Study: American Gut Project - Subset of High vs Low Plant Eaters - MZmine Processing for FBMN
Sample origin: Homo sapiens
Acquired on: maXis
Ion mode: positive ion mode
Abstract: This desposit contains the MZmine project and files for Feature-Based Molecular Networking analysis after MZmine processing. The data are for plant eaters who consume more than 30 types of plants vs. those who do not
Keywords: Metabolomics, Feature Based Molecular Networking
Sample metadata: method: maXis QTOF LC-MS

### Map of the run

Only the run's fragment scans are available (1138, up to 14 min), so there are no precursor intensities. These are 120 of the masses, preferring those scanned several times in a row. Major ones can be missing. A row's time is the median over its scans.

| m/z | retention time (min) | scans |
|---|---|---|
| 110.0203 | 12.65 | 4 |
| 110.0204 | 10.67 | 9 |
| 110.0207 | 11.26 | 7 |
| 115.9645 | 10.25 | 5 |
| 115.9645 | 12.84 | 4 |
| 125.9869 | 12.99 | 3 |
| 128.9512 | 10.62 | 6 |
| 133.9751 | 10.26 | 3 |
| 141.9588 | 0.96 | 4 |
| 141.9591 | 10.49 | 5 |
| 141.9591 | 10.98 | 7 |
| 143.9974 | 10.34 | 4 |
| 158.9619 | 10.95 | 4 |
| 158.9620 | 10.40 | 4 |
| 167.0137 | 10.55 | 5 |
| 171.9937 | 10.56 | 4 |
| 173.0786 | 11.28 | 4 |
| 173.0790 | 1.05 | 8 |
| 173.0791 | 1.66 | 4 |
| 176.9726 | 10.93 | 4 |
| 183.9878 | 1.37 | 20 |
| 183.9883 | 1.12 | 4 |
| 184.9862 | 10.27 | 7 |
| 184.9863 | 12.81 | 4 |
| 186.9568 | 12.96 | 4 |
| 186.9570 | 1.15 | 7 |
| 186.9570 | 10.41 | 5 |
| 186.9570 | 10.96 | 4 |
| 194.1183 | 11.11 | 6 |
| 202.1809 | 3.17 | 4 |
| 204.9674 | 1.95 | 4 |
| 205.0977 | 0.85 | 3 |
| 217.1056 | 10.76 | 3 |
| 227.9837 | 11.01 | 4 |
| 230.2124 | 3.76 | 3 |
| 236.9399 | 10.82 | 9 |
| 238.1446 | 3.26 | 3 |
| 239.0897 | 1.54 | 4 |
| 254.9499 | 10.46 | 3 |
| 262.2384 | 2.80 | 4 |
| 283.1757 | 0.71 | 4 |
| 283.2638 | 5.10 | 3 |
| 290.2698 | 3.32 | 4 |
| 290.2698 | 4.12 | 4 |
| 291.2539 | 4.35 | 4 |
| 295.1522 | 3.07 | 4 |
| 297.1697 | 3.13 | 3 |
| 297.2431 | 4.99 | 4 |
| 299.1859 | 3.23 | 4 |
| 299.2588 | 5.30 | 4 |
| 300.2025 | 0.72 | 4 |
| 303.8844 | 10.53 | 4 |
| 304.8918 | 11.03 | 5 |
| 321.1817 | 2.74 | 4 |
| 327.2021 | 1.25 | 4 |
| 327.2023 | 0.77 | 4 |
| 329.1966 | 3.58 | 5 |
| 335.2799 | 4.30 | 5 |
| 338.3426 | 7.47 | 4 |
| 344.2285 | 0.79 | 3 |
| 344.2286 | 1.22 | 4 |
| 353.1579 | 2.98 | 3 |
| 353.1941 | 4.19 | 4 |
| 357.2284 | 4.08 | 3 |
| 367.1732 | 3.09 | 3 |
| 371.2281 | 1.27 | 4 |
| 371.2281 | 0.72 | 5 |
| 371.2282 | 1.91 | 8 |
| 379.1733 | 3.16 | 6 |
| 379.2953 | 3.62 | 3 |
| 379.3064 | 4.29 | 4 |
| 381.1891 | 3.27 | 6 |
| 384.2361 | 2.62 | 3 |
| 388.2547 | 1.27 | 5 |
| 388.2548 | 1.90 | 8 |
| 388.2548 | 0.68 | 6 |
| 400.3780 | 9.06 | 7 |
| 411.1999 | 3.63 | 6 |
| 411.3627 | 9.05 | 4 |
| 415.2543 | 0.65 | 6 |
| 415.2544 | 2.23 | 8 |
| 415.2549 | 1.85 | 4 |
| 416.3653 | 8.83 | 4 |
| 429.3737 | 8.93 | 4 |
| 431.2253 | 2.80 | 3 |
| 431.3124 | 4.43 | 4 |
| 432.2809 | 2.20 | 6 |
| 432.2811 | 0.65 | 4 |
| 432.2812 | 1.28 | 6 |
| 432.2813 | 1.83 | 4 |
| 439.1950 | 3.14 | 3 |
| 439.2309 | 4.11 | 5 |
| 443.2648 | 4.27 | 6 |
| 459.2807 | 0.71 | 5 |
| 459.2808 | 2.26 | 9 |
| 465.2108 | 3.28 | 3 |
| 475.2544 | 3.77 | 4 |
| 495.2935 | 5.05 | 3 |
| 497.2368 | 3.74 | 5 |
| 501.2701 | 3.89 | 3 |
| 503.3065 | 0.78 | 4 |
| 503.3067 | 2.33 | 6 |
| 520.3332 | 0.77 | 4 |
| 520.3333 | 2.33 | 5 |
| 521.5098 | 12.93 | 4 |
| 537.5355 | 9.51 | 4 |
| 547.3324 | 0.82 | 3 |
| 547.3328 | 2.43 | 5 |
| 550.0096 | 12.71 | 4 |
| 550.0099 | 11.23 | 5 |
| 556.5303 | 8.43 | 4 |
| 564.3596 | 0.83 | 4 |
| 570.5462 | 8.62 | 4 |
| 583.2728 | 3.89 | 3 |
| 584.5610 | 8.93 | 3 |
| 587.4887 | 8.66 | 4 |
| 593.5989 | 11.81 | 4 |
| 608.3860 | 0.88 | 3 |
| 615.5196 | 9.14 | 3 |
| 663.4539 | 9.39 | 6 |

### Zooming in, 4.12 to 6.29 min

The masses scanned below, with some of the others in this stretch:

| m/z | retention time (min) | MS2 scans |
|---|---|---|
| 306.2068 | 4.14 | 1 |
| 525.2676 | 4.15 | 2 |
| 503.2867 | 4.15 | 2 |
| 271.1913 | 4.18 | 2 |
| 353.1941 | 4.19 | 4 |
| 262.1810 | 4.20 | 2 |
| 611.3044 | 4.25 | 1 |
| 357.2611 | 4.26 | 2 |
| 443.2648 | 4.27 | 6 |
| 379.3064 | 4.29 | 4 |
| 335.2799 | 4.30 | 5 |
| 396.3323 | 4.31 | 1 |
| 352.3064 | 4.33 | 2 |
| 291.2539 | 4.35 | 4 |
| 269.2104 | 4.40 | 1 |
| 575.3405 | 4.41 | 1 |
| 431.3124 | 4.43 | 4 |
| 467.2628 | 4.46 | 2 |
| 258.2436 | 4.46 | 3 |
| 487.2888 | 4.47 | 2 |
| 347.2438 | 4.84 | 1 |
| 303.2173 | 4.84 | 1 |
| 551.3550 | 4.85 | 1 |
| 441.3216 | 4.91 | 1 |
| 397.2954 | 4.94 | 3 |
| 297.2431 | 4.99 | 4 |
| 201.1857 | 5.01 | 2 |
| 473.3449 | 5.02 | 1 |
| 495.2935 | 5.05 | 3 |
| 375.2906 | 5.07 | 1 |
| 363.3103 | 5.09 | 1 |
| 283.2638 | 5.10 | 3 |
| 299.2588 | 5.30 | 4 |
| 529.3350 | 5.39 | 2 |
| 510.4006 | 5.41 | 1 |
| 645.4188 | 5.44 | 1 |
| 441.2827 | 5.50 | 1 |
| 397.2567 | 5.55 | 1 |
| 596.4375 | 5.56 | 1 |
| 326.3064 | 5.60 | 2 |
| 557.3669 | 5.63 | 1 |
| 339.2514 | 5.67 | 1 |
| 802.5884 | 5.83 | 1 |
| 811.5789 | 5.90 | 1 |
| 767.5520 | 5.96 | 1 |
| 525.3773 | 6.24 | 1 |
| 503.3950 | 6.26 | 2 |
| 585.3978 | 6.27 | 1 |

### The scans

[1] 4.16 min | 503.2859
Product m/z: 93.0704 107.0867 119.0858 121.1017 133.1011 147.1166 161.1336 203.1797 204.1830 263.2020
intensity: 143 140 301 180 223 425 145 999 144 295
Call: Small ions: 161.1336 C12H17+, 147.1166 C11H15+, 133.1011 C10H13+, 121.1017 C9H13+, 119.0858 C9H11+, 107.0867 C8H11+, 93.0704 C7H9+. No confident formula. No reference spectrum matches. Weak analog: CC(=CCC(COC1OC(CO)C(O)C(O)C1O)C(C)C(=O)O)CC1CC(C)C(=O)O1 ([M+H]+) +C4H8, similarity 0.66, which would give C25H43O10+.

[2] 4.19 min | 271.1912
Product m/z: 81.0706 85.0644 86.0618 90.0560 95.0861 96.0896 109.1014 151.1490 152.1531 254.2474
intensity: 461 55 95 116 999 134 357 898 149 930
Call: C15H27O4+; most likely C15H26O4 as [M+H]+. No structure assigned. This scan alone may not settle the call.
Peak formulas, by exact mass:
- 81.0706 = C6H9+ (loss of C9H18O4)
- 85.0644 = C5H9O+ (loss of C10H18O3)
- 95.0861 = C7H11+ (loss of C8H16O4)
- 109.1014 = C8H13+ (loss of C7H14O4)
- 151.1490 = C11H19+ (loss of C4H8O4)

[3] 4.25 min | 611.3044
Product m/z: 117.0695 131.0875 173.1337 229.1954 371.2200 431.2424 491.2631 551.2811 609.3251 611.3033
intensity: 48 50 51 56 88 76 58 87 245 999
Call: Neutral losses: C6H12O6 to 431.2424. Small ions: 173.1337 C13H17+, 117.0695 C9H9+. No confident formula. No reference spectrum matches.

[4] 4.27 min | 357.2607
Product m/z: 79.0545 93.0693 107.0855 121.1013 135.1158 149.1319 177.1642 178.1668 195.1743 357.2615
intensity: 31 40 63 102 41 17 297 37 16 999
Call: Tentatively 2-[2-[2-(2-decoxyethoxy)ethoxy]ethoxy]ethanol, CCCCCCCCCCOCCOCCOCCOCCO or a related isomer (C18H38O5, [M+Na]+). This ion alone may not settle the call.
Peak formulas, by exact mass:
- 79.0545 = C6H7+
- 93.0693 = C7H9+
- 107.0855 = C8H11+
- 121.1013 = C9H13+
- 149.1319 = C11H17+
- 177.1642 = C13H21+
- 195.1743 = C13H23O+
- 357.2615 = precursor

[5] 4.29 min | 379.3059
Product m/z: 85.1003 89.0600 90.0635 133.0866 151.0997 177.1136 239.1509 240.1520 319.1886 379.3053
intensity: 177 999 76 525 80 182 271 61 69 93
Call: C20H43O6+; most likely C20H42O6 as [M+H]+. No structure assigned. This scan alone may not settle the call.
Possible structures for C20H42O6 [M+H]+ (probability):
- 2-[2-[2-[2-(2-decoxyethoxy)ethoxy]ethoxy]ethoxy]ethanol, CCCCCCCCCCOCCOCCOCCOCCOCCO, p=29%
- CCCCCCC(C)CCOCCOCCOCCOCCOCCO, p=5%
- CC(C)CCCCCCCOCCOCCOCCOCCOCCO, p=4%
- CCCCCC(C)CCCOCCOCCOCCOCCOCCO, p=3%
- CCC(C)CCCCCCOCCOCCOCCOCCOCCO, p=3%
- not listed, p=56%
Peak formulas, by exact mass:
- 89.0600 = C4H9O2+
- 133.0866 = C6H13O3+
- 177.1136 = C8H17O4+
- 239.1509 = C10H23O6+ (loss of C10H20)
- 379.3053 = precursor

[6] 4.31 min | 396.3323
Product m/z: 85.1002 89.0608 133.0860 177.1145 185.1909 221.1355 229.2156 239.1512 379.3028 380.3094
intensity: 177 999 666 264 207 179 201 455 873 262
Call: Appears at about the same time as scan 5, and together they fit one molecule, C20H42O6, as [M+H]+ there and [M+NH4]+ here. The ion is then C20H46NO6+.

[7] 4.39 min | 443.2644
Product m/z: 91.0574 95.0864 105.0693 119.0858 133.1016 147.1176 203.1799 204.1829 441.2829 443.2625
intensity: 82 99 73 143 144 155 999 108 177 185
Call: Best ion formula, uncertain: C23H39O8+.
Possible structures for C23H38O8 [M+H]+ (probability):
- Cochliobolin E, CC(=O)OCC1C2C(COC3OC(CO)C(O)C(O)C3O)=C(C)C1(C)CCC2C(C)C, p=11%
- not listed, p=89%
Peak formulas, by exact mass:
- 95.0864 = C7H11+
- 105.0693 = C8H9+
- 119.0858 = C9H11+
- 133.1016 = C10H13+
- 147.1176 = C11H15+
- 203.1799 = C15H23+
- 443.2625 = precursor

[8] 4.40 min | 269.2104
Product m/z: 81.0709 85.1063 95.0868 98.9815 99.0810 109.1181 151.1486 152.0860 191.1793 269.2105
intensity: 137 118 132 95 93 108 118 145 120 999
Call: Best ion formula, uncertain: C16H29O3+.

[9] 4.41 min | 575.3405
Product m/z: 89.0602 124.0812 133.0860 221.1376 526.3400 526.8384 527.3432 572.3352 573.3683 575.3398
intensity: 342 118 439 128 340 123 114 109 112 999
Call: Small ions: 89.0602 C4H9O2+. Possible markers: 89.0602 (polyethylene glycol unit). No confident formula. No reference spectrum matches.

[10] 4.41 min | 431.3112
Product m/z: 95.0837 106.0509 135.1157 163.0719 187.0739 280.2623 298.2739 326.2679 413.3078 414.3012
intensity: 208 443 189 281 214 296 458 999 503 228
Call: Ion formula C22H43N2O6+; adduct and structure open. This scan alone may not settle the call.

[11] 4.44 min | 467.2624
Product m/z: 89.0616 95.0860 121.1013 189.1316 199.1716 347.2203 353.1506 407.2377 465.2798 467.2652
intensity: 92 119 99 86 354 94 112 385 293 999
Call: Ion formula C23H40NaO8+; adduct and structure open. This scan alone may not settle the call.

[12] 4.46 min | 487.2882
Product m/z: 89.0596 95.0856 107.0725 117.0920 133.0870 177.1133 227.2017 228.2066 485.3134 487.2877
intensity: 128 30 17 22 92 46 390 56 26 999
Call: Small ions: 133.0870 C6H13O3+, 117.0920 C6H13O2+, 95.0856 C7H11+, 89.0596 C4H9O2+. Possible markers: 133.0870 (polyethylene glycol unit), 89.0596 (polyethylene glycol unit). No confident formula. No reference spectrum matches.

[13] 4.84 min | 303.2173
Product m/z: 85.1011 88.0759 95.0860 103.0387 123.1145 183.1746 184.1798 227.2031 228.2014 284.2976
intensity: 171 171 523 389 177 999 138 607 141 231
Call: Small ions: 103.0387 C4H7O3+, 95.0860 C7H11+, 88.0759 C4H10NO+, 85.1011 C6H13+. No confident formula. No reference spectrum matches.

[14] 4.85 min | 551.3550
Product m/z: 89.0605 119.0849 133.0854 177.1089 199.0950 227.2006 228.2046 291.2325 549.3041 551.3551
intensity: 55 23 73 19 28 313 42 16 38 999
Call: C29H52NaO8+; most likely C29H52O8 as [M+Na]+. No structure assigned. This scan alone may not settle the call.
Possible structures for C29H52O8 [M+Na]+ (probability):
- CCCCCCC(C)(C)c1ccc(OCCOCCOCCOCCOCCOCCOCCO)cc1, p=39%
- CCC(C)(C)CC(C)(C)c1ccc(OCCOCCOCCOCCOCCOCCOCCO)cc1 (in silico), p=3%
- not listed, p=58%
Peak formulas, by exact mass:
- 119.0849 = C9H11+
- 199.0950 = C8H16NaO4+
- 227.2006 = C14H27O2+
- 291.2325 = C19H31O2+
- 551.3551 = precursor

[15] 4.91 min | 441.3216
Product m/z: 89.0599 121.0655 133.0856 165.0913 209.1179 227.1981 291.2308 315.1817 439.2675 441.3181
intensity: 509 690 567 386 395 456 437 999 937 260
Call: Tentatively CCCCCCC(C)(C)c1ccc(OCCOCCOCCOCCOCCO)cc1 or a related isomer (C25H44O6, [M+H]+).
Possible structures for C25H44O6 [M+H]+ (probability):
- CCCCCCC(C)(C)c1ccc(OCCOCCOCCOCCOCCO)cc1, p=21%
- CCCCCCCCCc1ccc(OCCOCCOCCOCCOCCO)cc1, p=12%
- not listed, p=67%
Peak formulas, by exact mass:
- 121.0655 = C8H9O+
- 165.0913 = C10H13O2+
- 209.1179 = C12H17O3+
- 315.1817 = C16H27O6+ (loss of C9H18)
- 441.3181 = precursor

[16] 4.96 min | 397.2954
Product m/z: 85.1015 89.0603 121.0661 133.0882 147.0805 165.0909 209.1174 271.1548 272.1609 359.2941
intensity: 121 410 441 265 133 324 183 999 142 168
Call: Tentatively CCCCCCC(C)(C)c1ccc(OCCOCCOCCOCCO)cc1 or a related isomer (C23H40O5, [M+H]+).
Possible structures for C23H40O5 [M+H]+ (probability):
- CCCCCCC(C)(C)c1ccc(OCCOCCOCCOCCO)cc1, p=38%
- CCCC(C)(CC(C)C)c1ccc(OCCOCCOCCOCCO)cc1, p=5%
- CCC(C)CCC(CC)c1ccc(OCCOCCOCCOCCO)cc1, p=4%
- not listed, p=53%
Peak formulas, by exact mass:
- 85.1015 = C6H13+
- 121.0661 = C8H9O+
- 147.0805 = C10H11O+
- 165.0909 = C10H13O2+
- 209.1174 = C12H17O3+ (loss of C11H24O2)
- 271.1548 = C14H23O5+ (loss of C9H18)

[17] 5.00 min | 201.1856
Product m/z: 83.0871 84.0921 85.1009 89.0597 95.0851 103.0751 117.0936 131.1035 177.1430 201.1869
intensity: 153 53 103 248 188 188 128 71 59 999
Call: Best ion formula, uncertain: C12H25O2+.

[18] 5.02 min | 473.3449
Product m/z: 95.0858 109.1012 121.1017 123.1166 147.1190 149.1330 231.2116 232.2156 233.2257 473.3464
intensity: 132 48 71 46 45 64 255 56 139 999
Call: C24H50NaO7+; most likely C24H50O7 as [M+Na]+. No structure assigned. This ion alone may not settle the call.
Peak formulas, by exact mass:
- 95.0858 = C7H11+
- 109.1012 = C8H13+
- 121.1017 = C9H13+
- 123.1166 = C9H15+
- 149.1330 = C11H17+
- 231.2116 = C17H27+
- 473.3464 = precursor

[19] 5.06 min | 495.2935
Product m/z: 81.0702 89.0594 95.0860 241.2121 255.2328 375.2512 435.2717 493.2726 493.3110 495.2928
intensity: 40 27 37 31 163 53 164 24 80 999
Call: Best ion formula, uncertain: C25H44NaO8+.
Peak formulas, by exact mass:
- 81.0702 = C6H9+
- 89.0594 = C4H9O2+
- 95.0860 = C7H11+
- 255.2328 = C16H31O2+
- 375.2512 = C21H36NaO4+ (loss of C4H8O4)
- 435.2717 = C23H40NaO6+ (loss of C2H4O2)
- 495.2928 = precursor

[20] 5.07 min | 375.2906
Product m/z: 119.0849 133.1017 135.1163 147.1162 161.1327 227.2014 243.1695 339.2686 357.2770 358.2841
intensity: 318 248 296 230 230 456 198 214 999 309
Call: Ion formula C24H39O3+; adduct and structure open.
Peak formulas, by exact mass:
- 119.0849 = C9H11+
- 133.1017 = C10H13+
- 135.1163 = C10H15+
- 161.1327 = C12H17+
- 227.2014 = C14H27O2+ (loss of C10H12O)
- 339.2686 = C24H35O+ (loss of 2 H2O)

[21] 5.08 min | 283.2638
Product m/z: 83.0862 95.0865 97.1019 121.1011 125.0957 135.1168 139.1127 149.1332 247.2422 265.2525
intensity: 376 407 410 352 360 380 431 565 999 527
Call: Ion formula C18H35O2+; adduct and structure open.
Peak formulas, by exact mass:
- 83.0862 = C6H11+
- 95.0865 = C7H11+ (loss of C11H24O2)
- 97.1019 = C7H13+ (loss of C11H22O2)
- 121.1011 = C9H13+
- 125.0957 = C8H13O+ (loss of C10H22O)
- 135.1168 = C10H15+
- 139.1127 = C9H15O+ (loss of C9H20O)
- 149.1332 = C11H17+
- 247.2422 = C18H31+ (loss of 2 H2O)
- 265.2525 = C18H33O+ (loss of H2O)

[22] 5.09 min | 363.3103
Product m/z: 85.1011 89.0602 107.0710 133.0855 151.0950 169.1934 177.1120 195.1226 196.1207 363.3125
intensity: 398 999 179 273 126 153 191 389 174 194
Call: Tentatively 3,6,9,12-Tetraoxatetracosan-1-ol, CCCCCCCCCCCCOCCOCCOCCOCCO or a related isomer (C20H42O5, [M+H]+). Likely class: Organooxygen compounds.
Possible structures for C20H42O5 [M+H]+ (probability):
- 3,6,9,12-Tetraoxatetracosan-1-ol, CCCCCCCCCCCCOCCOCCOCCOCCO, p=39%
- not listed, p=61%
Peak formulas, by exact mass:
- 85.1011 = C6H13+
- 107.0710 = C4H11O3+
- 195.1226 = C8H19O5+ (loss of C12H24)
- 363.3125 = precursor

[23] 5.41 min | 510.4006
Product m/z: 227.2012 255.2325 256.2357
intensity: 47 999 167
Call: Tentatively CCCCCCCCCCCCCC(=O)OCCOCCOCCOCCOCCOCCO or a related isomer (C26H52O8, [M+NH4]+).
Peak formulas, by exact mass:
- 227.2012 = C14H27O2+
- 255.2325 = C16H31O2+

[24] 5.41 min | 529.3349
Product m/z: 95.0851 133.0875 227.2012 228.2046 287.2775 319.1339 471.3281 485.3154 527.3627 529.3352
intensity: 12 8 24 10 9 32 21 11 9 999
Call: Ion formula C26H50NaO9+; adduct and structure open. This scan alone may not settle the call.

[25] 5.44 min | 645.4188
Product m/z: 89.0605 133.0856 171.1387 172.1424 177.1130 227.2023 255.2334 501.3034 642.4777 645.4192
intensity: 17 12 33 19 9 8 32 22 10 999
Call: Tentatively CCCCCCCC(=O)OCCOCCOCCOCCOCCOCCOCCOCCOC(=O)CCCCCCC or a related isomer (C32H62O11, [M+Na]+).
Possible structures for C32H62O11 [M+Na]+ (probability):
- CCCCCCCC(=O)OCCOCCOCCOCCOCCOCCOCCOCCOC(=O)CCCCCCC, p=19%
- CCCCC(CC)C(=O)OCCOCCOCCOCCOCCOCCOCCOCCOC(=O)C(CC)CCCC, p=19%
- CCCCCCCC(=O)OCCOCCOCCOCCOCCOCCOCCOCCOC(=O)C(CC)CCCC, p=7%
- not listed, p=55%
Peak formulas, by exact mass:
- 89.0605 = C4H9O2+
- 133.0856 = C6H13O3+
- 171.1387 = C10H19O2+
- 177.1130 = C8H17O4+
- 227.2023 = C14H27O2+
- 255.2334 = C16H31O2+
- 501.3034 = C24H46NaO9+ (loss of C8H16O2)
- 645.4192 = precursor

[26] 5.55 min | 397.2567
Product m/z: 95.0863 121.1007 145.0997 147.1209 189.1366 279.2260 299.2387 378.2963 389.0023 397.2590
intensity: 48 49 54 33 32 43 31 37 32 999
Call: Small ions: 121.1007 C9H13+, 95.0863 C7H11+. No confident formula. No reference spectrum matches.

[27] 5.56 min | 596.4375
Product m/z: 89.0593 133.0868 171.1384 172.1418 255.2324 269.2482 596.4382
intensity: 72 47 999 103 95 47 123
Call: Tentatively CCCCCCCC(=O)OCCOCCOCCOCCOCCOCCOCCOC(=O)CCCCCCC or a related isomer (C30H58O10, [M+NH4]+).
Possible structures for C30H58O10 [M+NH4]+ (probability):
- CCCCCCCC(=O)OCCOCCOCCOCCOCCOCCOCCOC(=O)CCCCCCC, p=31%
- CCCCCCCCCC(=O)OCCOCCOCCOCCOCCOCCOCCOC(=O)CCCCC, p=22%
- CCCCCCCC(=O)OCCOCCOCCOCCOCCOCCOCCOC(=O)C(CC)CCCC, p=4%
- not listed, p=43%
Peak formulas, by exact mass:
- 89.0593 = C4H9O2+
- 133.0868 = C6H13O3+
- 171.1384 = C10H19O2+
- 255.2324 = C16H31O2+
- 269.2482 = C17H33O2+
- 596.4382 = precursor

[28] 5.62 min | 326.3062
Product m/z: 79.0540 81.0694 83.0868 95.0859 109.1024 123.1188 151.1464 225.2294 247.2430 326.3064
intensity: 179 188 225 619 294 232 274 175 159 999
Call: Ion formula C20H40NO2+; adduct and structure open.

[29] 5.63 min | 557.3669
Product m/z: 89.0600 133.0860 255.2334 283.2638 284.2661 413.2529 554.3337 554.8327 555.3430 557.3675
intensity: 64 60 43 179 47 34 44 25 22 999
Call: Best ion formula, uncertain: C28H54NaO9+. This scan alone may not settle the call.
Possible structures for C28H54O9 [M+Na]+ (probability):
- CCCCCCCCCCCCCCCC(=O)OCCOCCOCCOCCOCCOCC(=O)O, p=45%
- not listed, p=55%
Peak formulas, by exact mass:
- 89.0600 = C4H9O2+
- 133.0860 = C6H13O3+
- 255.2334 = C16H31O2+
- 283.2638 = C18H35O2+
- 413.2529 = C20H38NaO7+ (loss of C8H16O2)
- 557.3675 = precursor

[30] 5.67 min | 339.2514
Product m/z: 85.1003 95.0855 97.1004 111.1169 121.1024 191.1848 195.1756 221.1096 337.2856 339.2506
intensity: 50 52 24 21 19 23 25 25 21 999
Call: Ion formula C18H36NaO4+; adduct and structure open. This ion alone may not settle the call.

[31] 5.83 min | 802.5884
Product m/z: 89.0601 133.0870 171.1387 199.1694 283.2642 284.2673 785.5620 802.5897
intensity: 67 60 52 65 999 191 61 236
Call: Likely CCCCCCCCCCCCCCCC(=O)OCCOCCOCCOCCOCCOCCOCCOCCOCCOCCOCCOCCO or a close isomer (C40H80O14, [M+NH4]+).
Peak formulas, by exact mass:
- 89.0601 = C4H9O2+
- 133.0870 = C6H13O3+
- 171.1387 = C10H19O2+
- 199.1694 = C12H23O2+
- 283.2642 = C18H35O2+
- 785.5620 = C40H81O14+ (loss of NH3)
- 802.5897 = precursor

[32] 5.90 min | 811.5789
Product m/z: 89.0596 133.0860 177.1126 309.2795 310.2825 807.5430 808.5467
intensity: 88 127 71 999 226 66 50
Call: Tentatively CCCCCCCCC=CCCCCCCCC(=O)OCCOCCOCCOCCOCCOCCOCCOCCOCCOCCOCCOCCO or a related isomer (C42H82O14, [M+H]+).
Peak formulas, by exact mass:
- 89.0596 = C4H9O2+
- 133.0860 = C6H13O3+
- 177.1126 = C8H17O4+
- 309.2795 = C20H37O2+

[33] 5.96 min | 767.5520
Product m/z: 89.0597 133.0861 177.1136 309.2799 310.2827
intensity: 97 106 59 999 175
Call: Best ion formula, uncertain: C40H79O13+.
Possible structures for C40H78O13 [M+H]+ (probability):
- CCCCCCCCC=CCCCCCCCC(=O)OCCOCCOCCOCCOCCOCCOCCOCCOCCOCCOCCO (in silico), p=14%
- not listed, p=86%
Peak formulas, by exact mass:
- 89.0597 = C4H9O2+
- 133.0861 = C6H13O3+
- 177.1136 = C8H17O4+
- 309.2799 = C20H37O2+

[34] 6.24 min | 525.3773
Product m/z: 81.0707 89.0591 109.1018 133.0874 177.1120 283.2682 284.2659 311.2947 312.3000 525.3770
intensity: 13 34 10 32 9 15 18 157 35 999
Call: C28H54NaO7+; most likely C28H54O7 as [M+Na]+. No structure assigned. This ion alone may not settle the call.
Peak formulas, by exact mass:
- 81.0707 = C6H9+
- 109.1018 = C8H13+
- 311.2947 = C20H39O2+
- 525.3770 = precursor

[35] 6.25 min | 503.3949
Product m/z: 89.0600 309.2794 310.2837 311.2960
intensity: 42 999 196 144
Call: Appears at about the same time as scan 34, and together they fit one molecule, C28H54O7, as [M+Na]+ there and [M+H]+ here. That would make the ion C28H55O7+.
Peak formulas, by exact mass:
- 309.2794 = C20H37O2+ (loss of C8H18O5)
- 311.2960 = C20H39O2+ (loss of C8H16O5)

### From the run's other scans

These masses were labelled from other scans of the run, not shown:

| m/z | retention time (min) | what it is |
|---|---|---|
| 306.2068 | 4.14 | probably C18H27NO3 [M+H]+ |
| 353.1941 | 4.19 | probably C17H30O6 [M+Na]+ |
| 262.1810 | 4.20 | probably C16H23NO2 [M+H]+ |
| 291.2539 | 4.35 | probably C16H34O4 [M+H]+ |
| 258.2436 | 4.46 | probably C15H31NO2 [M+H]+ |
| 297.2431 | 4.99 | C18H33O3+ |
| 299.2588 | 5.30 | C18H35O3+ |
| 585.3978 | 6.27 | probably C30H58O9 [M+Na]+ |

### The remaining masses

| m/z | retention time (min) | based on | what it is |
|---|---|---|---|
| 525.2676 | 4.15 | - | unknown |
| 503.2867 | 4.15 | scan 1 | unknown |
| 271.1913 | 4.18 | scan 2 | probably C15H26O4 [M+H]+ |
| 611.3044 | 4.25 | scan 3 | unknown |
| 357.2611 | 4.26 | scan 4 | tentatively 2-[2-[2-(2-decoxyethoxy)ethoxy]ethoxy]ethanol or an isomer, C18H38O5 [M+Na]+, usually a lab contaminant |
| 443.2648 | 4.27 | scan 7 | tentatively C23H39O8+ |
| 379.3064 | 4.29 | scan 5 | probably C20H42O6 [M+H]+ |
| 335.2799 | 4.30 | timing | probably [M+H]+ of the molecule that gives 357.2611 (C18H38O5), usually a lab contaminant |
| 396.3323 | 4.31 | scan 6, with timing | probably [M+NH4]+ of the molecule that gives 379.3064 (C20H42O6) |
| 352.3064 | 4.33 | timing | probably [M+NH4]+ of the molecule that gives 357.2611 (C18H38O5), usually a lab contaminant |
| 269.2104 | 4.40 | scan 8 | tentatively C16H29O3+ |
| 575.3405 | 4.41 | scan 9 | unknown |
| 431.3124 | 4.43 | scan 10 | probably C22H43N2O6+ |
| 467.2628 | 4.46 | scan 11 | probably C23H40NaO8+ |
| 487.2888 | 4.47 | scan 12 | unknown |
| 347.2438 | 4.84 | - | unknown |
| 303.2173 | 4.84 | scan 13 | unknown |
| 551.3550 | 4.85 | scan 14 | probably C29H52O8 [M+Na]+ |
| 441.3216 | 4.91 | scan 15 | tentatively CCCCCCC(C)(C)c1ccc(OCCOCCOCCOCCOCCO)cc1 or an isomer, C25H44O6 [M+H]+, usually a lab contaminant |
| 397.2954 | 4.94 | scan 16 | tentatively CCCCCCC(C)(C)c1ccc(OCCOCCOCCOCCO)cc1 or an isomer, C23H40O5 [M+H]+, usually a lab contaminant |
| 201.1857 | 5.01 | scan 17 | tentatively C12H25O2+ |
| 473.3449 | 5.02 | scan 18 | probably C24H50O7 [M+Na]+ |
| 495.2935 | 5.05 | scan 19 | tentatively C25H44NaO8+ |
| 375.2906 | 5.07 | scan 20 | C24H39O3+ |
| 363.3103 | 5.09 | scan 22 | tentatively 3,6,9,12-Tetraoxatetracosan-1-ol or an isomer, C20H42O5 [M+H]+, usually a lab contaminant |
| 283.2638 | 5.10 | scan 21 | C18H35O2+ |
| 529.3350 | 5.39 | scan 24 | probably C26H50NaO9+ |
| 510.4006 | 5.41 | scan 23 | tentatively CCCCCCCCCCCCCC(=O)OCCOCCOCCOCCOCCOCCO or an isomer, C26H52O8 [M+NH4]+, usually a lab contaminant |
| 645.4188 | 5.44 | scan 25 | tentatively CCCCCCCC(=O)OCCOCCOCCOCCOCCOCCOCCOCCOC(=O)CCCCCCC or an isomer, C32H62O11 [M+Na]+, usually a lab contaminant |
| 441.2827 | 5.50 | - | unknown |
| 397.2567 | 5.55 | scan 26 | unknown |
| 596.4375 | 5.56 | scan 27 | tentatively CCCCCCCC(=O)OCCOCCOCCOCCOCCOCCOCCOC(=O)CCCCCCC or an isomer, C30H58O10 [M+NH4]+, usually a lab contaminant |
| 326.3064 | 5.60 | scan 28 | probably C20H40NO2+ |
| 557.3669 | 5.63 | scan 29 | tentatively C28H54NaO9+ |
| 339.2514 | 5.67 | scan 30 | probably C18H36NaO4+ |
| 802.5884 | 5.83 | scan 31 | likely CCCCCCCCCCCCCCCC(=O)OCCOCCOCCOCCOCCOCCOCCOCCOCCOCCOCCOCCO or an isomer, C40H80O14 [M+NH4]+, usually a lab contaminant |
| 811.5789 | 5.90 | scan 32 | tentatively CCCCCCCCC=CCCCCCCCC(=O)OCCOCCOCCOCCOCCOCCOCCOCCOCCOCCOCCOCCO or an isomer, C42H82O14 [M+H]+, usually a lab contaminant |
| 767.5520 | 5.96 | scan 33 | tentatively C40H79O13+ |
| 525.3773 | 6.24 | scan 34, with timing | probably [M+Na]+ of the molecule that gives 503.3950 (C28H54O7) |
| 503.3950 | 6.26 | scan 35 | probably C28H54O7 [M+H]+ |

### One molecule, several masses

- At 4.26 min, 3 masses probably come from one molecule, tentatively 2-[2-[2-(2-decoxyethoxy)ethoxy]ethoxy]ethanol or an isomer (C18H38O5), usually a lab contaminant: 357.2611 [M+Na]+, 335.2799 [M+H]+ and 352.3064 [M+NH4]+.
- At 4.29 min, 2 masses probably come from one molecule, C20H42O6: 379.3064 [M+H]+ and 396.3323 [M+NH4]+.
- At 6.26 min, 2 masses probably come from one molecule, C28H54O7: 503.3950 [M+H]+ and 525.3773 [M+Na]+.